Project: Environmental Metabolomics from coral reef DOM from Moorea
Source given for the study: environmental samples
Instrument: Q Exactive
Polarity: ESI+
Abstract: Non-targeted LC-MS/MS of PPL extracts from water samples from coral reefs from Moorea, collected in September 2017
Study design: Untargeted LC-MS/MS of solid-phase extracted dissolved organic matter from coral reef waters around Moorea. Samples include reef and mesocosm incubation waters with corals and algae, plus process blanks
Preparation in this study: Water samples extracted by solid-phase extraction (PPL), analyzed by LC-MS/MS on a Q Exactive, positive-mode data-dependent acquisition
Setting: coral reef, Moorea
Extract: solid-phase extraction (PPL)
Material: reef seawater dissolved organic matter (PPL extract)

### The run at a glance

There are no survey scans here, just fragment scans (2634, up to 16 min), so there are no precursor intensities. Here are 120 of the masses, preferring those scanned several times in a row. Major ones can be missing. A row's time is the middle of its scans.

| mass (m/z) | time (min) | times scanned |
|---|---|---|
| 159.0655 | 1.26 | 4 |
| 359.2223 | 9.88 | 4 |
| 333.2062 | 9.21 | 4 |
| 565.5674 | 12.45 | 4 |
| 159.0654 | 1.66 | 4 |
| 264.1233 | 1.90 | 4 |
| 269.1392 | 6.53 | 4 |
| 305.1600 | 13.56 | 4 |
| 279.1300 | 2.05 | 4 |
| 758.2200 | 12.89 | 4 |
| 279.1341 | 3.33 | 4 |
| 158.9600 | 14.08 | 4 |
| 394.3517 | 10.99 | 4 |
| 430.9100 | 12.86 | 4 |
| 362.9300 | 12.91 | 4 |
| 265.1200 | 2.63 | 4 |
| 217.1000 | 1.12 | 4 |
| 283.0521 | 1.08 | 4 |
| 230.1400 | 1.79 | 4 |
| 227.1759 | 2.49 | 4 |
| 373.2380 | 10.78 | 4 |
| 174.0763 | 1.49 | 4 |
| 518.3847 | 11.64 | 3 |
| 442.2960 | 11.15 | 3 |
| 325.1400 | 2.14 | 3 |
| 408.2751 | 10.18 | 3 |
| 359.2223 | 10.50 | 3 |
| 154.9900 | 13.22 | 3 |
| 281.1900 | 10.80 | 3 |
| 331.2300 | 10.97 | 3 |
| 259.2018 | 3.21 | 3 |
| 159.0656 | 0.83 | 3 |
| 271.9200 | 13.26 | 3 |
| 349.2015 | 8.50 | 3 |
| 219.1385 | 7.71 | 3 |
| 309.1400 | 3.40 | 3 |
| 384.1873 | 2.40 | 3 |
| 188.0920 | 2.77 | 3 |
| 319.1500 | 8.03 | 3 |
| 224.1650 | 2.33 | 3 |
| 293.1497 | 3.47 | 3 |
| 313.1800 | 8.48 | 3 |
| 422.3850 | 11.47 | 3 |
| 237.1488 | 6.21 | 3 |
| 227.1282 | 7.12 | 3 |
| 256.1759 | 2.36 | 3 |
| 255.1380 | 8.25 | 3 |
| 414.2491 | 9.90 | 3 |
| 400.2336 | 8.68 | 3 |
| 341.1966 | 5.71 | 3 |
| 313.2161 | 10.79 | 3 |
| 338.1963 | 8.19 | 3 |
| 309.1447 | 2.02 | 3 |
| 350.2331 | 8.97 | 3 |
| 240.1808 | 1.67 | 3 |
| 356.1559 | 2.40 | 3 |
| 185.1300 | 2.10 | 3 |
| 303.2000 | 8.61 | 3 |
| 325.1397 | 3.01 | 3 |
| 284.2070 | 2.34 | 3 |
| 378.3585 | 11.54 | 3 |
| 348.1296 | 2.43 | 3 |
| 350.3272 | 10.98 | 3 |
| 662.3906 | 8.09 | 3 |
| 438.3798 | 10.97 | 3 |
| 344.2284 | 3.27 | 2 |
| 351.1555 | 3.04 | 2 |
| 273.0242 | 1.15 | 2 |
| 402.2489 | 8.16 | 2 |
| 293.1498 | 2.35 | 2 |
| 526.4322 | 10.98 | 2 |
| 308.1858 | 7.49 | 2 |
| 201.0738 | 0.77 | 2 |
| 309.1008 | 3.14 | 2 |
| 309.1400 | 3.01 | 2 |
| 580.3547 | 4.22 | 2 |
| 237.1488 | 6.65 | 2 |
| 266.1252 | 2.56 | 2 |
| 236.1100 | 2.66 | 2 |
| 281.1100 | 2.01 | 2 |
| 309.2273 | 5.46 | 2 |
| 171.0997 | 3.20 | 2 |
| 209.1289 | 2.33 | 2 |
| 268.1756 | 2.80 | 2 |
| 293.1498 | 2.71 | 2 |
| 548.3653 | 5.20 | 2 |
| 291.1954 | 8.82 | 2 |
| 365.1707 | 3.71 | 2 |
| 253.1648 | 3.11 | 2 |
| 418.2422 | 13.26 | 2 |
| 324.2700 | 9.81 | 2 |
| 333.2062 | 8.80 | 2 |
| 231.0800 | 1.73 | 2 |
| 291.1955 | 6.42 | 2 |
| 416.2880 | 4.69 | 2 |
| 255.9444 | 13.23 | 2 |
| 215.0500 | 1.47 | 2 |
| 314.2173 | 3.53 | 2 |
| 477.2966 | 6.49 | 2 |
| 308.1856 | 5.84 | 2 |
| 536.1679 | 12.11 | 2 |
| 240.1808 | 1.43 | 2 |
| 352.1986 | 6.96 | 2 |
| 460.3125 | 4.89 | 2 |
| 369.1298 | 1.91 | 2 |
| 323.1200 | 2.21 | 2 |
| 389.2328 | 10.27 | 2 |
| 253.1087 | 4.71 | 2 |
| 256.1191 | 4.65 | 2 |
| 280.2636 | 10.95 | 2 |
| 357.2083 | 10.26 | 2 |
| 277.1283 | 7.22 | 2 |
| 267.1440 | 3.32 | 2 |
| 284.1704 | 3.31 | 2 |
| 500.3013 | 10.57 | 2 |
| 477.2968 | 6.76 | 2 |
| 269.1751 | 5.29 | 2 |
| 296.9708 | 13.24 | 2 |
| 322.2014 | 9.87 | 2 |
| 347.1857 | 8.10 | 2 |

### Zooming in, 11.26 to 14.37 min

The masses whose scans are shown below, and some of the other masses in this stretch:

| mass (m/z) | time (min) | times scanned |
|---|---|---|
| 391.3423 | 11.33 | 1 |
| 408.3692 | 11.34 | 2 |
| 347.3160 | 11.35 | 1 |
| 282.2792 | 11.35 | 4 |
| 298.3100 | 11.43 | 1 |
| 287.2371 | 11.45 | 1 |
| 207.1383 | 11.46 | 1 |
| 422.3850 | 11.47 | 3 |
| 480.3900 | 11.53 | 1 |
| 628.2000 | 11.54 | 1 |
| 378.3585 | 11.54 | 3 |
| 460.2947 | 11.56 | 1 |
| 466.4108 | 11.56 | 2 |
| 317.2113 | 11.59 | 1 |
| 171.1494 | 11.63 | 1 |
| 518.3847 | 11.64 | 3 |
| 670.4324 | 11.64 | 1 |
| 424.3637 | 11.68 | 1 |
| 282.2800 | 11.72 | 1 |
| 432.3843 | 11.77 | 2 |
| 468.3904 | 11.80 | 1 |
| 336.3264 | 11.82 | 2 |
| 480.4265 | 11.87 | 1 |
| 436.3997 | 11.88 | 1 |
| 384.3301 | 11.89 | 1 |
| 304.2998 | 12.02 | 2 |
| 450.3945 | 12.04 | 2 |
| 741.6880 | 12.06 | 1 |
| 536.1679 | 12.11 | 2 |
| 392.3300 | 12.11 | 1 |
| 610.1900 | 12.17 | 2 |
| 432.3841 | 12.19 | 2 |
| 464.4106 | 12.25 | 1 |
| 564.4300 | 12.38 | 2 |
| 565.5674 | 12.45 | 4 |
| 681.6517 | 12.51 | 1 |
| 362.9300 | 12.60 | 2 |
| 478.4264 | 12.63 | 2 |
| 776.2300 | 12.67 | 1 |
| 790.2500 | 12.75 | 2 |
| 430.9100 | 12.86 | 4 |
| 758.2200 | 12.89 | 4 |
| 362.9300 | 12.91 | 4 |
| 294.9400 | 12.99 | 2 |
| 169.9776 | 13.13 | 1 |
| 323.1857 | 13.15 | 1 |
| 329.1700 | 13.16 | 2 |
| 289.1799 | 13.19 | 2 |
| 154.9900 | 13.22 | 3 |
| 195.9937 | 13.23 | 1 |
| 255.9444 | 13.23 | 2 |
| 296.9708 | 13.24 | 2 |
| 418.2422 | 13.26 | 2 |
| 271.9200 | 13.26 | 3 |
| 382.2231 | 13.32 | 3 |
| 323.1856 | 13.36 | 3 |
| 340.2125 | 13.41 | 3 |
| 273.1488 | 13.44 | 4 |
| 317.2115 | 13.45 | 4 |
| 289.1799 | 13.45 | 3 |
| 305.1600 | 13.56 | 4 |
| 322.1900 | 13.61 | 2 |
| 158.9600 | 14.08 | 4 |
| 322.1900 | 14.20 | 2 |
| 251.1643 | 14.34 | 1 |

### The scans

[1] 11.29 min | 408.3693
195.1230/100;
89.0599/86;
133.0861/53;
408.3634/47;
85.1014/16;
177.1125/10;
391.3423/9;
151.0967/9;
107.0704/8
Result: Tentatively 2-[2-[2-(2-tetradecoxyethoxy)ethoxy]ethoxy]ethanol, CCCCCCCCCCCCCCOCCOCCOCCOCCO or a related isomer (C22H46O5, [M+NH4]+). Estimated probability 0.64. Class: Organooxygen compounds.
Assigned peaks: 85.1014 C6H13+; 107.0704 C4H11O3+; 151.0967 C6H15O4+; 195.1230 C8H19O5+; 391.3423 C22H47O5+ loss of NH3

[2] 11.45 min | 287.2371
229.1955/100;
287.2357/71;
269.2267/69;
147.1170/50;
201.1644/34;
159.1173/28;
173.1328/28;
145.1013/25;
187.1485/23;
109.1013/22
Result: Ion formula C20H31O+; adduct and structure open. Estimated probability 1.00.
Assigned peaks: 109.1013 C8H13+ loss of C12H18O; 147.1170 C11H15+ loss of C9H16O; 159.1173 C12H15+ loss of C8H16O; 173.1328 C13H17+ loss of C7H14O; 187.1485 C14H19+ loss of C6H12O; 201.1644 C15H21+ loss of C5H10O; 229.1955 C17H25+ loss of C3H6O; 269.2267 C20H29+ loss of H2O; 287.2357 C20H31O+ precursor

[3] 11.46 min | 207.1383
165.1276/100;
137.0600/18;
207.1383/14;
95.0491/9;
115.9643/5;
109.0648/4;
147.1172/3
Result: Ion formula C13H19O2+; adduct and structure open. Estimated probability 1.00.
Assigned peaks: 95.0491 C6H7O+ loss of C7H12O; 137.0600 C8H9O2+ loss of C5H10; 165.1276 C11H17O+ loss of C2H2O; 207.1383 C13H19O2+ precursor

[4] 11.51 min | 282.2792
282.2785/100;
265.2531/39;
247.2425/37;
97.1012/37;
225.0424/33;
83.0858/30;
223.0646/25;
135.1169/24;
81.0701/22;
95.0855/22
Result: Ion formula C18H36NO+; adduct and structure open. Estimated probability 1.00. Class: Fatty Acyls. Possibly formed in the source.
Assigned peaks: 81.0701 C6H9+; 83.0858 C6H11+ loss of C12H25NO; 95.0855 C7H11+ loss of C11H25NO; 97.1012 C7H13+ loss of C11H23NO; 135.1169 C10H15+; 247.2425 C18H31+ loss of H2O + NH3; 265.2531 C18H33O+ loss of NH3; 282.2785 C18H36NO+ precursor

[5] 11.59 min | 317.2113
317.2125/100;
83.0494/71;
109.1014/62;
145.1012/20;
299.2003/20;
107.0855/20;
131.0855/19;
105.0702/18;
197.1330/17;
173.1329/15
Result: Ion formula C20H29O3+; adduct and structure open. Estimated probability 1.00.
Assigned peaks: 83.0494 C5H7O+; 105.0702 C8H9+; 107.0855 C8H11+; 109.1014 C8H13+; 173.1329 C13H17+ loss of C7H12O3; 197.1330 C15H17+ loss of C5H12O3; 299.2003 C20H27O2+ loss of H2O; 317.2125 C20H29O3+ precursor

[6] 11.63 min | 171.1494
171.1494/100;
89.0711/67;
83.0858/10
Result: Ion C9H19N2O+, likely [M+H]+ of C9H18N2O; structure open. Estimated probability 0.93.
Assigned peaks: 83.0858 C6H11+ loss of C3H8N2O; 89.0711 C3H9N2O+ loss of C6H10; 171.1494 C9H19N2O+ precursor
Candidates for C9H18N2O [M+H]+, with the chance of each: 2-amino-N-cyclohexylpropanamide, CC(N)C(=O)NC1CCCCC1, p=0.08; 2-(methylamino)-N-(1-methylcyclopentyl)acetamide, CNCC(=O)NC1(C)CCCC1, p=0.04; 1-Cyclohexyl-3-ethylurea, CCNC(=O)NC1CCCCC1, p=0.04; something else, p=0.84

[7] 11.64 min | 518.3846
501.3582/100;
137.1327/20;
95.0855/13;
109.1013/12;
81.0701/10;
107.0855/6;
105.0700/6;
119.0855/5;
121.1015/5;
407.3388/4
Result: Ion C31H52NO5+, likely [M+NH4]+ of C31H48O5; structure open. Estimated probability 0.98.
Assigned peaks: 81.0701 C6H9+; 95.0855 C7H11+; 105.0700 C8H9+; 107.0855 C8H11+; 109.1013 C8H13+; 119.0855 C9H11+; 121.1015 C9H13+; 137.1327 C10H17+; 501.3582 C31H49O5+ loss of NH3

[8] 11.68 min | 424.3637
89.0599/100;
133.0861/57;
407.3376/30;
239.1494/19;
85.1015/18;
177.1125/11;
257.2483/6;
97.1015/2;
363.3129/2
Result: [M+NH4]+ of C22H46O6; probably Laureth-5, CCCCCCCCCCCCOCCOCCOCCOCCOCCO or a near isomer. Estimated probability 0.82. Class: Organooxygen compounds.
Assigned peaks: 85.1015 C6H13+; 239.1494 C10H23O6+ loss of C12H27N; 407.3376 C22H47O6+ loss of NH3

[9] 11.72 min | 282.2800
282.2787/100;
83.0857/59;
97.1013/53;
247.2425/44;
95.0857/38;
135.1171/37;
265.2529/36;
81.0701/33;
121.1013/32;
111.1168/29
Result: Ion formula C18H36NO+; adduct and structure open. Estimated probability 1.00.
Assigned peaks: 81.0701 C6H9+; 83.0857 C6H11+ loss of C12H25NO; 95.0857 C7H11+ loss of C11H25NO; 97.1013 C7H13+ loss of C11H23NO; 111.1168 C8H15+ loss of C10H21NO; 121.1013 C9H13+; 135.1171 C10H15+; 247.2425 C18H31+ loss of H2O + NH3; 265.2529 C18H33O+ loss of NH3; 282.2787 C18H36NO+ precursor

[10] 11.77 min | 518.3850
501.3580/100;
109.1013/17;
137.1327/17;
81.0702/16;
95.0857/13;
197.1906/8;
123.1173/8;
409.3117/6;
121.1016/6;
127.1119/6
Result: Ion C31H52NO5+, likely [M+NH4]+ of C31H48O5; structure open. Estimated probability 0.98.
Assigned peaks: 81.0702 C6H9+; 95.0857 C7H11+; 109.1013 C8H13+; 121.1016 C9H13+; 123.1173 C9H15+; 127.1119 C8H15O+; 137.1327 C10H17+; 197.1906 C13H25O+; 409.3117 C28H41O2+; 501.3580 C31H49O5+ loss of NH3

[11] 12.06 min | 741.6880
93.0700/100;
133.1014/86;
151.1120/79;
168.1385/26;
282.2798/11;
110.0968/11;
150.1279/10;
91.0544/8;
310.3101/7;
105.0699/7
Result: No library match. Ranked ion formulas (unconfirmed): C48H89N2O3+ 0.62. The first would be C48H88N2O3 as [M+H]+. Assuming C48H89N2O3+: fragments: 310.3101 C20H40NO+, 282.2798 C18H36NO+, 168.1385 C10H18NO+, 151.1120 C10H15O+, 150.1279 C10H16N+, 133.1014 C10H13+, 110.0968 C7H12N+, 105.0699 C8H9+, 93.0700 C7H9+, 91.0544 C7H7+.

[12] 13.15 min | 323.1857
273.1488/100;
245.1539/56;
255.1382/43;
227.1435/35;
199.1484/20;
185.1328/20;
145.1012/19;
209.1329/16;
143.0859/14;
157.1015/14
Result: Ion C18H27O5+, likely [M+H]+ of C18H26O5; structure open. Estimated probability 0.90.
Assigned peaks: 143.0859 C11H11+ loss of C7H16O5; 157.1015 C12H13+ loss of C6H14O5; 185.1328 C14H17+ loss of C4H10O5; 199.1484 C15H19+ loss of C3H8O5; 209.1329 C16H17+; 227.1435 C16H19O+; 245.1539 C16H21O2+ loss of C2H6O3; 255.1382 C17H19O2+; 273.1488 C17H21O3+

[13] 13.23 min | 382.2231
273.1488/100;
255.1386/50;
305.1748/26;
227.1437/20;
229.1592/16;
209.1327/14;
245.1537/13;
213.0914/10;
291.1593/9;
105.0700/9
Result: Ion C20H32NO6+, likely [M+NH4]+ of C20H28O6; structure open. Estimated probability 0.99.
Assigned peaks: 105.0700 C8H9+; 209.1327 C16H17+; 229.1592 C16H21O+ loss of C4H11NO5; 245.1537 C16H21O2+ loss of C4H11NO4; 255.1386 C17H19O2+; 273.1488 C17H21O3+; 291.1593 C17H23O4+ loss of C3H9NO2; 305.1748 C18H25O4+ loss of C2H7NO2

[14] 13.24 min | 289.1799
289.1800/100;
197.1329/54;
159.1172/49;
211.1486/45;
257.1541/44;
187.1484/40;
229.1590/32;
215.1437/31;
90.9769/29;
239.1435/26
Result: Ion formula C18H25O3+; adduct and structure open. Estimated probability 1.00.
Assigned peaks: 159.1172 C12H15+ loss of C6H10O3; 187.1484 C14H19+ loss of C4H6O3; 197.1329 C15H17+ loss of C3H8O3; 211.1486 C16H19+ loss of C2H6O3; 215.1437 C15H19O+ loss of C3H6O2; 229.1590 C16H21O+ loss of C2H4O2; 239.1435 C17H19O+; 257.1541 C17H21O2+ loss of CH4O; 289.1800 C18H25O3+ precursor

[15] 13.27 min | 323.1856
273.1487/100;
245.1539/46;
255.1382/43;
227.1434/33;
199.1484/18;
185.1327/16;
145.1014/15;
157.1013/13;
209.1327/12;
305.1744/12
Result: Ion formula C18H27O5+; adduct and structure open. Estimated probability 1.00.
Assigned peaks: 157.1013 C12H13+ loss of C6H14O5; 185.1327 C14H17+ loss of C4H10O5; 199.1484 C15H19+ loss of C3H8O5; 209.1327 C16H17+; 227.1434 C16H19O+; 245.1539 C16H21O2+ loss of C2H6O3; 255.1382 C17H19O2+; 273.1487 C17H21O3+; 305.1744 C18H25O4+ loss of H2O

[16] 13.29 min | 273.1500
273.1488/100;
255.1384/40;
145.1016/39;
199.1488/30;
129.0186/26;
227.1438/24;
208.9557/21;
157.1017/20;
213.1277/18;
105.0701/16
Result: Ion formula C17H21O3+; adduct and structure open. Estimated probability 0.99.
Assigned peaks: 105.0701 C8H9+ loss of C9H12O3; 157.1017 C12H13+ loss of C5H8O3; 199.1488 C15H19+ loss of C2H2O3; 213.1277 C15H17O+ loss of C2H4O2; 227.1438 C16H19O+ loss of CH2O2; 255.1384 C17H19O2+ loss of H2O; 273.1488 C17H21O3+ precursor

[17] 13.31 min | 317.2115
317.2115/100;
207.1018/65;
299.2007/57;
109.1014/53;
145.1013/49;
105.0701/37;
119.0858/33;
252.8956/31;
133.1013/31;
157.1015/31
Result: Tentative composition C20H29O3+. Estimated probability 0.80.
Assigned peaks: 105.0701 C8H9+; 109.1014 C8H13+; 119.0858 C9H11+ loss of C11H18O3; 133.1013 C10H13+ loss of C10H16O3; 157.1015 C12H13+ loss of C8H16O3; 207.1018 C12H15O3+ loss of C8H14; 299.2007 C20H27O2+ loss of H2O; 317.2115 C20H29O3+ precursor

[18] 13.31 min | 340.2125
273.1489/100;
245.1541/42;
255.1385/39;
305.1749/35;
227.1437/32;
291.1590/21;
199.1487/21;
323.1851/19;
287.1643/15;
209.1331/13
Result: Ion C18H30NO5+, likely [M+NH4]+ of C18H26O5; structure open. Estimated probability 0.98.
Assigned peaks: 199.1487 C15H19+; 209.1331 C16H17+; 227.1437 C16H19O+; 245.1541 C16H21O2+; 255.1385 C17H19O2+; 273.1489 C17H21O3+; 287.1643 C18H23O3+ loss of 2 H2O + NH3; 291.1590 C17H23O4+; 305.1749 C18H25O4+ loss of H2O + NH3; 323.1851 C18H27O5+ loss of NH3

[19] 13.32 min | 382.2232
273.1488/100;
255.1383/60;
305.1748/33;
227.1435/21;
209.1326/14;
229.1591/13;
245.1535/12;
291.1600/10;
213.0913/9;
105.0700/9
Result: Ion C20H32NO6+, likely [M+NH4]+ of C20H28O6; structure open. Estimated probability 0.99.
Assigned peaks: 105.0700 C8H9+; 209.1326 C16H17+; 229.1591 C16H21O+ loss of C4H11NO5; 245.1535 C16H21O2+ loss of C4H11NO4; 255.1383 C17H19O2+; 273.1488 C17H21O3+; 291.1600 C17H23O4+ loss of C3H9NO2; 305.1748 C18H25O4+ loss of C2H7NO2

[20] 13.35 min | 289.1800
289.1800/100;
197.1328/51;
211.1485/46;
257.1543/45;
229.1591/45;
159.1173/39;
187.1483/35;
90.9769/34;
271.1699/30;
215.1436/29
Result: Ion formula C18H25O3+; adduct and structure open. Estimated probability 1.00.
Assigned peaks: 159.1173 C12H15+ loss of C6H10O3; 187.1483 C14H19+ loss of C4H6O3; 197.1328 C15H17+ loss of C3H8O3; 211.1485 C16H19+ loss of C2H6O3; 215.1436 C15H19O+ loss of C3H6O2; 229.1591 C16H21O+ loss of C2H4O2; 257.1543 C17H21O2+ loss of CH4O; 271.1699 C18H23O2+ loss of H2O; 289.1800 C18H25O3+ precursor

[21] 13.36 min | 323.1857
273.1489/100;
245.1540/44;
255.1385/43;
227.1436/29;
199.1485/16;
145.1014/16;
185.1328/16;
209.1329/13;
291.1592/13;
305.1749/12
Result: Ion formula C18H27O5+; adduct and structure open. Estimated probability 1.00.
Assigned peaks: 185.1328 C14H17+ loss of C4H10O5; 199.1485 C15H19+ loss of C3H8O5; 209.1329 C16H17+; 227.1436 C16H19O+; 245.1540 C16H21O2+ loss of C2H6O3; 255.1385 C17H19O2+; 273.1489 C17H21O3+; 291.1592 C17H23O4+ loss of CH4O; 305.1749 C18H25O4+ loss of H2O

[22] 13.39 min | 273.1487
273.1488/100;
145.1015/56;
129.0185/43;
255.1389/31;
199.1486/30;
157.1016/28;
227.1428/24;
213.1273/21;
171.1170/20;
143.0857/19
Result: Ion formula C17H21O3+; adduct and structure open. Estimated probability 0.99.
Assigned peaks: 143.0857 C11H11+ loss of C6H10O3; 157.1016 C12H13+ loss of C5H8O3; 171.1170 C13H15+ loss of C4H6O3; 199.1486 C15H19+ loss of C2H2O3; 213.1273 C15H17O+ loss of C2H4O2; 227.1428 C16H19O+ loss of CH2O2; 255.1389 C17H19O2+ loss of H2O; 273.1488 C17H21O3+ precursor

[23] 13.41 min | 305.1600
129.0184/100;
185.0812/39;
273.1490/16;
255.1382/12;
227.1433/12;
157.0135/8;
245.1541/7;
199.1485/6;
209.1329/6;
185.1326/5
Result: Ion C14H25O7+, likely [M+H]+ of C14H24O7; structure open. Estimated probability 0.99.
Assigned peaks: 129.0184 C5H5O4+ loss of C9H20O3; 157.0135 C6H5O5+; 185.0812 C9H13O4+ loss of C5H12O3

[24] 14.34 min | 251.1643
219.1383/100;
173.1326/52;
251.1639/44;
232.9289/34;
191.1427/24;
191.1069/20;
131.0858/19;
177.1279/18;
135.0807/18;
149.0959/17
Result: Ion C15H23O3+, likely [M+H]+ of C15H22O3; structure open. Estimated probability 0.90.
Assigned peaks: 135.0807 C9H11O+ loss of C6H12O2; 149.0959 C10H13O+ loss of C5H10O2; 173.1326 C13H17+ loss of C2H6O3; 177.1279 C12H17O+ loss of C3H6O2; 191.1069 C12H15O2+ loss of C3H8O; 191.1427 C13H19O+ loss of C2H4O2; 219.1383 C14H19O2+ loss of CH4O; 251.1639 C15H23O3+ precursor

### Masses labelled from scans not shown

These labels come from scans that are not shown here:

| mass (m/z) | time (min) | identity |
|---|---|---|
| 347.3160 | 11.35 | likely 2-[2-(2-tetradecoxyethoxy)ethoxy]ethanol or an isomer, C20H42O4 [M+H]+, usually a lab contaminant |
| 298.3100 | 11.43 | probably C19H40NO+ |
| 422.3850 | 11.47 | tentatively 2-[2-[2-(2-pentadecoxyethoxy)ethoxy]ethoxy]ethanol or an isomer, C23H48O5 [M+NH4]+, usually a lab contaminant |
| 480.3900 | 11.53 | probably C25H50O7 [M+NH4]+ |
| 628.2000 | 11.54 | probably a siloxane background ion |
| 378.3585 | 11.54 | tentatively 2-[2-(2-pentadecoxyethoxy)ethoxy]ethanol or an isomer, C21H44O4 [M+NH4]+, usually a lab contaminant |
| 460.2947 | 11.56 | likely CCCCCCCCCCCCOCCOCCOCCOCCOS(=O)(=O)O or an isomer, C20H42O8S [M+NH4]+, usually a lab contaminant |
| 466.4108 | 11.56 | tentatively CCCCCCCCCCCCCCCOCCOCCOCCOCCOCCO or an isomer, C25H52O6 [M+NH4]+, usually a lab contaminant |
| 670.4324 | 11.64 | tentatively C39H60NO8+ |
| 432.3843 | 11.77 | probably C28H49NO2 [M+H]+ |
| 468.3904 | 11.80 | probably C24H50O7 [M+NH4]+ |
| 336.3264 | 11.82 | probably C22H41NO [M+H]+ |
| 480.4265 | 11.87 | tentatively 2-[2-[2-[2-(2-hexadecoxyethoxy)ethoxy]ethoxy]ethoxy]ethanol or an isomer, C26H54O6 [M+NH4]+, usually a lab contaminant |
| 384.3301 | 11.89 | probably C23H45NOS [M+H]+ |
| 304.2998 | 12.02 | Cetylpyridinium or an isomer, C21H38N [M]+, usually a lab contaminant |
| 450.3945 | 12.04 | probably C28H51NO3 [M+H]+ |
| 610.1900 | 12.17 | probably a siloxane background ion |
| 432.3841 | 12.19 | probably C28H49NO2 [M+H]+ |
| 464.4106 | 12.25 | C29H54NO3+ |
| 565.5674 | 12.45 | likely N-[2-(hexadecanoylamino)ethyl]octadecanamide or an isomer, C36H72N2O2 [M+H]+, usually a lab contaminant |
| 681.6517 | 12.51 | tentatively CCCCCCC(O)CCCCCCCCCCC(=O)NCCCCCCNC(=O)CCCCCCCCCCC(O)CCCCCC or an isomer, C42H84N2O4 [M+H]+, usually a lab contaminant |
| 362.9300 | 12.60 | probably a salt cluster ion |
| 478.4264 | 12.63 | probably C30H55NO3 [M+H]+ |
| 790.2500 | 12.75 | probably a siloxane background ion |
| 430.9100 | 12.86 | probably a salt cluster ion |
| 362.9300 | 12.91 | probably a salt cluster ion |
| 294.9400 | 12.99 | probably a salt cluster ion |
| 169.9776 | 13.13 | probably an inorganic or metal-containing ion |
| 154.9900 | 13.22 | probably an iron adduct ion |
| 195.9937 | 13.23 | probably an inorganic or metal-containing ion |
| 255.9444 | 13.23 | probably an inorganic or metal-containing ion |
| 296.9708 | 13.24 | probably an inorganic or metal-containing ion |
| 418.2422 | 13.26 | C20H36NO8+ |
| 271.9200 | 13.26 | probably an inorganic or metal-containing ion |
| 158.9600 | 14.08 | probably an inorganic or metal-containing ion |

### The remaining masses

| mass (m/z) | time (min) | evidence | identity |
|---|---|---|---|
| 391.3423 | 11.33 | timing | probably [M+H]+ of the molecule that gives 408.3692 (C22H46O5), usually a lab contaminant |
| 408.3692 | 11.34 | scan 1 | tentatively 2-[2-[2-(2-tetradecoxyethoxy)ethoxy]ethoxy]ethanol or an isomer, C22H46O5 [M+NH4]+, usually a lab contaminant |
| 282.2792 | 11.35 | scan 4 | C18H36NO+ |
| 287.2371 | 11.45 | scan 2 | C20H31O+ |
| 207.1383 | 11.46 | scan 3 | C13H19O2+ |
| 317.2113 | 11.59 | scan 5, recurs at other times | C20H29O3+ (perhaps background, or a peak's tail) |
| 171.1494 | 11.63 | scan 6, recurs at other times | probably C9H18N2O [M+H]+ (perhaps background, or a peak's tail) |
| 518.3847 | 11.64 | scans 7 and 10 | probably C31H48O5 [M+NH4]+ |
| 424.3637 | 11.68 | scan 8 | likely Laureth-5 or an isomer, C22H46O6 [M+NH4]+, usually a lab contaminant |
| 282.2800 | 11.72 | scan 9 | C18H36NO+ |
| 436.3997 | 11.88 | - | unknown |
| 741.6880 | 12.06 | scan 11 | unknown |
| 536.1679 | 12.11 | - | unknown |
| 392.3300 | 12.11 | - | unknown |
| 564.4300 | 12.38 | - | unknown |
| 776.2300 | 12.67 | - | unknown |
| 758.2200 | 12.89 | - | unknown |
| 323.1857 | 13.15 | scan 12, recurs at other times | probably C18H26O5 [M+H]+ (perhaps background, or a peak's tail) |
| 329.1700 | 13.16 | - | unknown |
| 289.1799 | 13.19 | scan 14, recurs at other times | C18H25O3+ (perhaps background, or a peak's tail) |
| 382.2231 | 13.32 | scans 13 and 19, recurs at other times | probably C20H28O6 [M+NH4]+ (perhaps background, or a peak's tail) |
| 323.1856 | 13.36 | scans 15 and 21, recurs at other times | C18H27O5+ (perhaps background, or a peak's tail) |
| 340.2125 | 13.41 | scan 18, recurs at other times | probably C18H26O5 [M+NH4]+ (perhaps background, or a peak's tail) |
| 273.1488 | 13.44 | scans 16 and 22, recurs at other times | C17H21O3+ (perhaps background, or a peak's tail) |
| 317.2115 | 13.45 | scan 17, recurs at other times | tentatively C20H29O3+ (perhaps background, or a peak's tail) |
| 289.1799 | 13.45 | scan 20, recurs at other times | C18H25O3+ (perhaps background, or a peak's tail) |
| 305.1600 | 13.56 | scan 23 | probably C14H24O7 [M+H]+ |
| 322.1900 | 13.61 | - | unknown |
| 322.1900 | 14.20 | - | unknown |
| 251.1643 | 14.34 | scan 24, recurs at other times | probably C15H22O3 [M+H]+ (perhaps background, or a peak's tail) |

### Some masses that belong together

- At 11.34 min, 2 masses probably come from one molecule, tentatively 2-[2-[2-(2-tetradecoxyethoxy)ethoxy]ethoxy]ethanol or an isomer (C22H46O5), usually a lab contaminant: 408.3692 [M+NH4]+ and 391.3423 [M+H]+.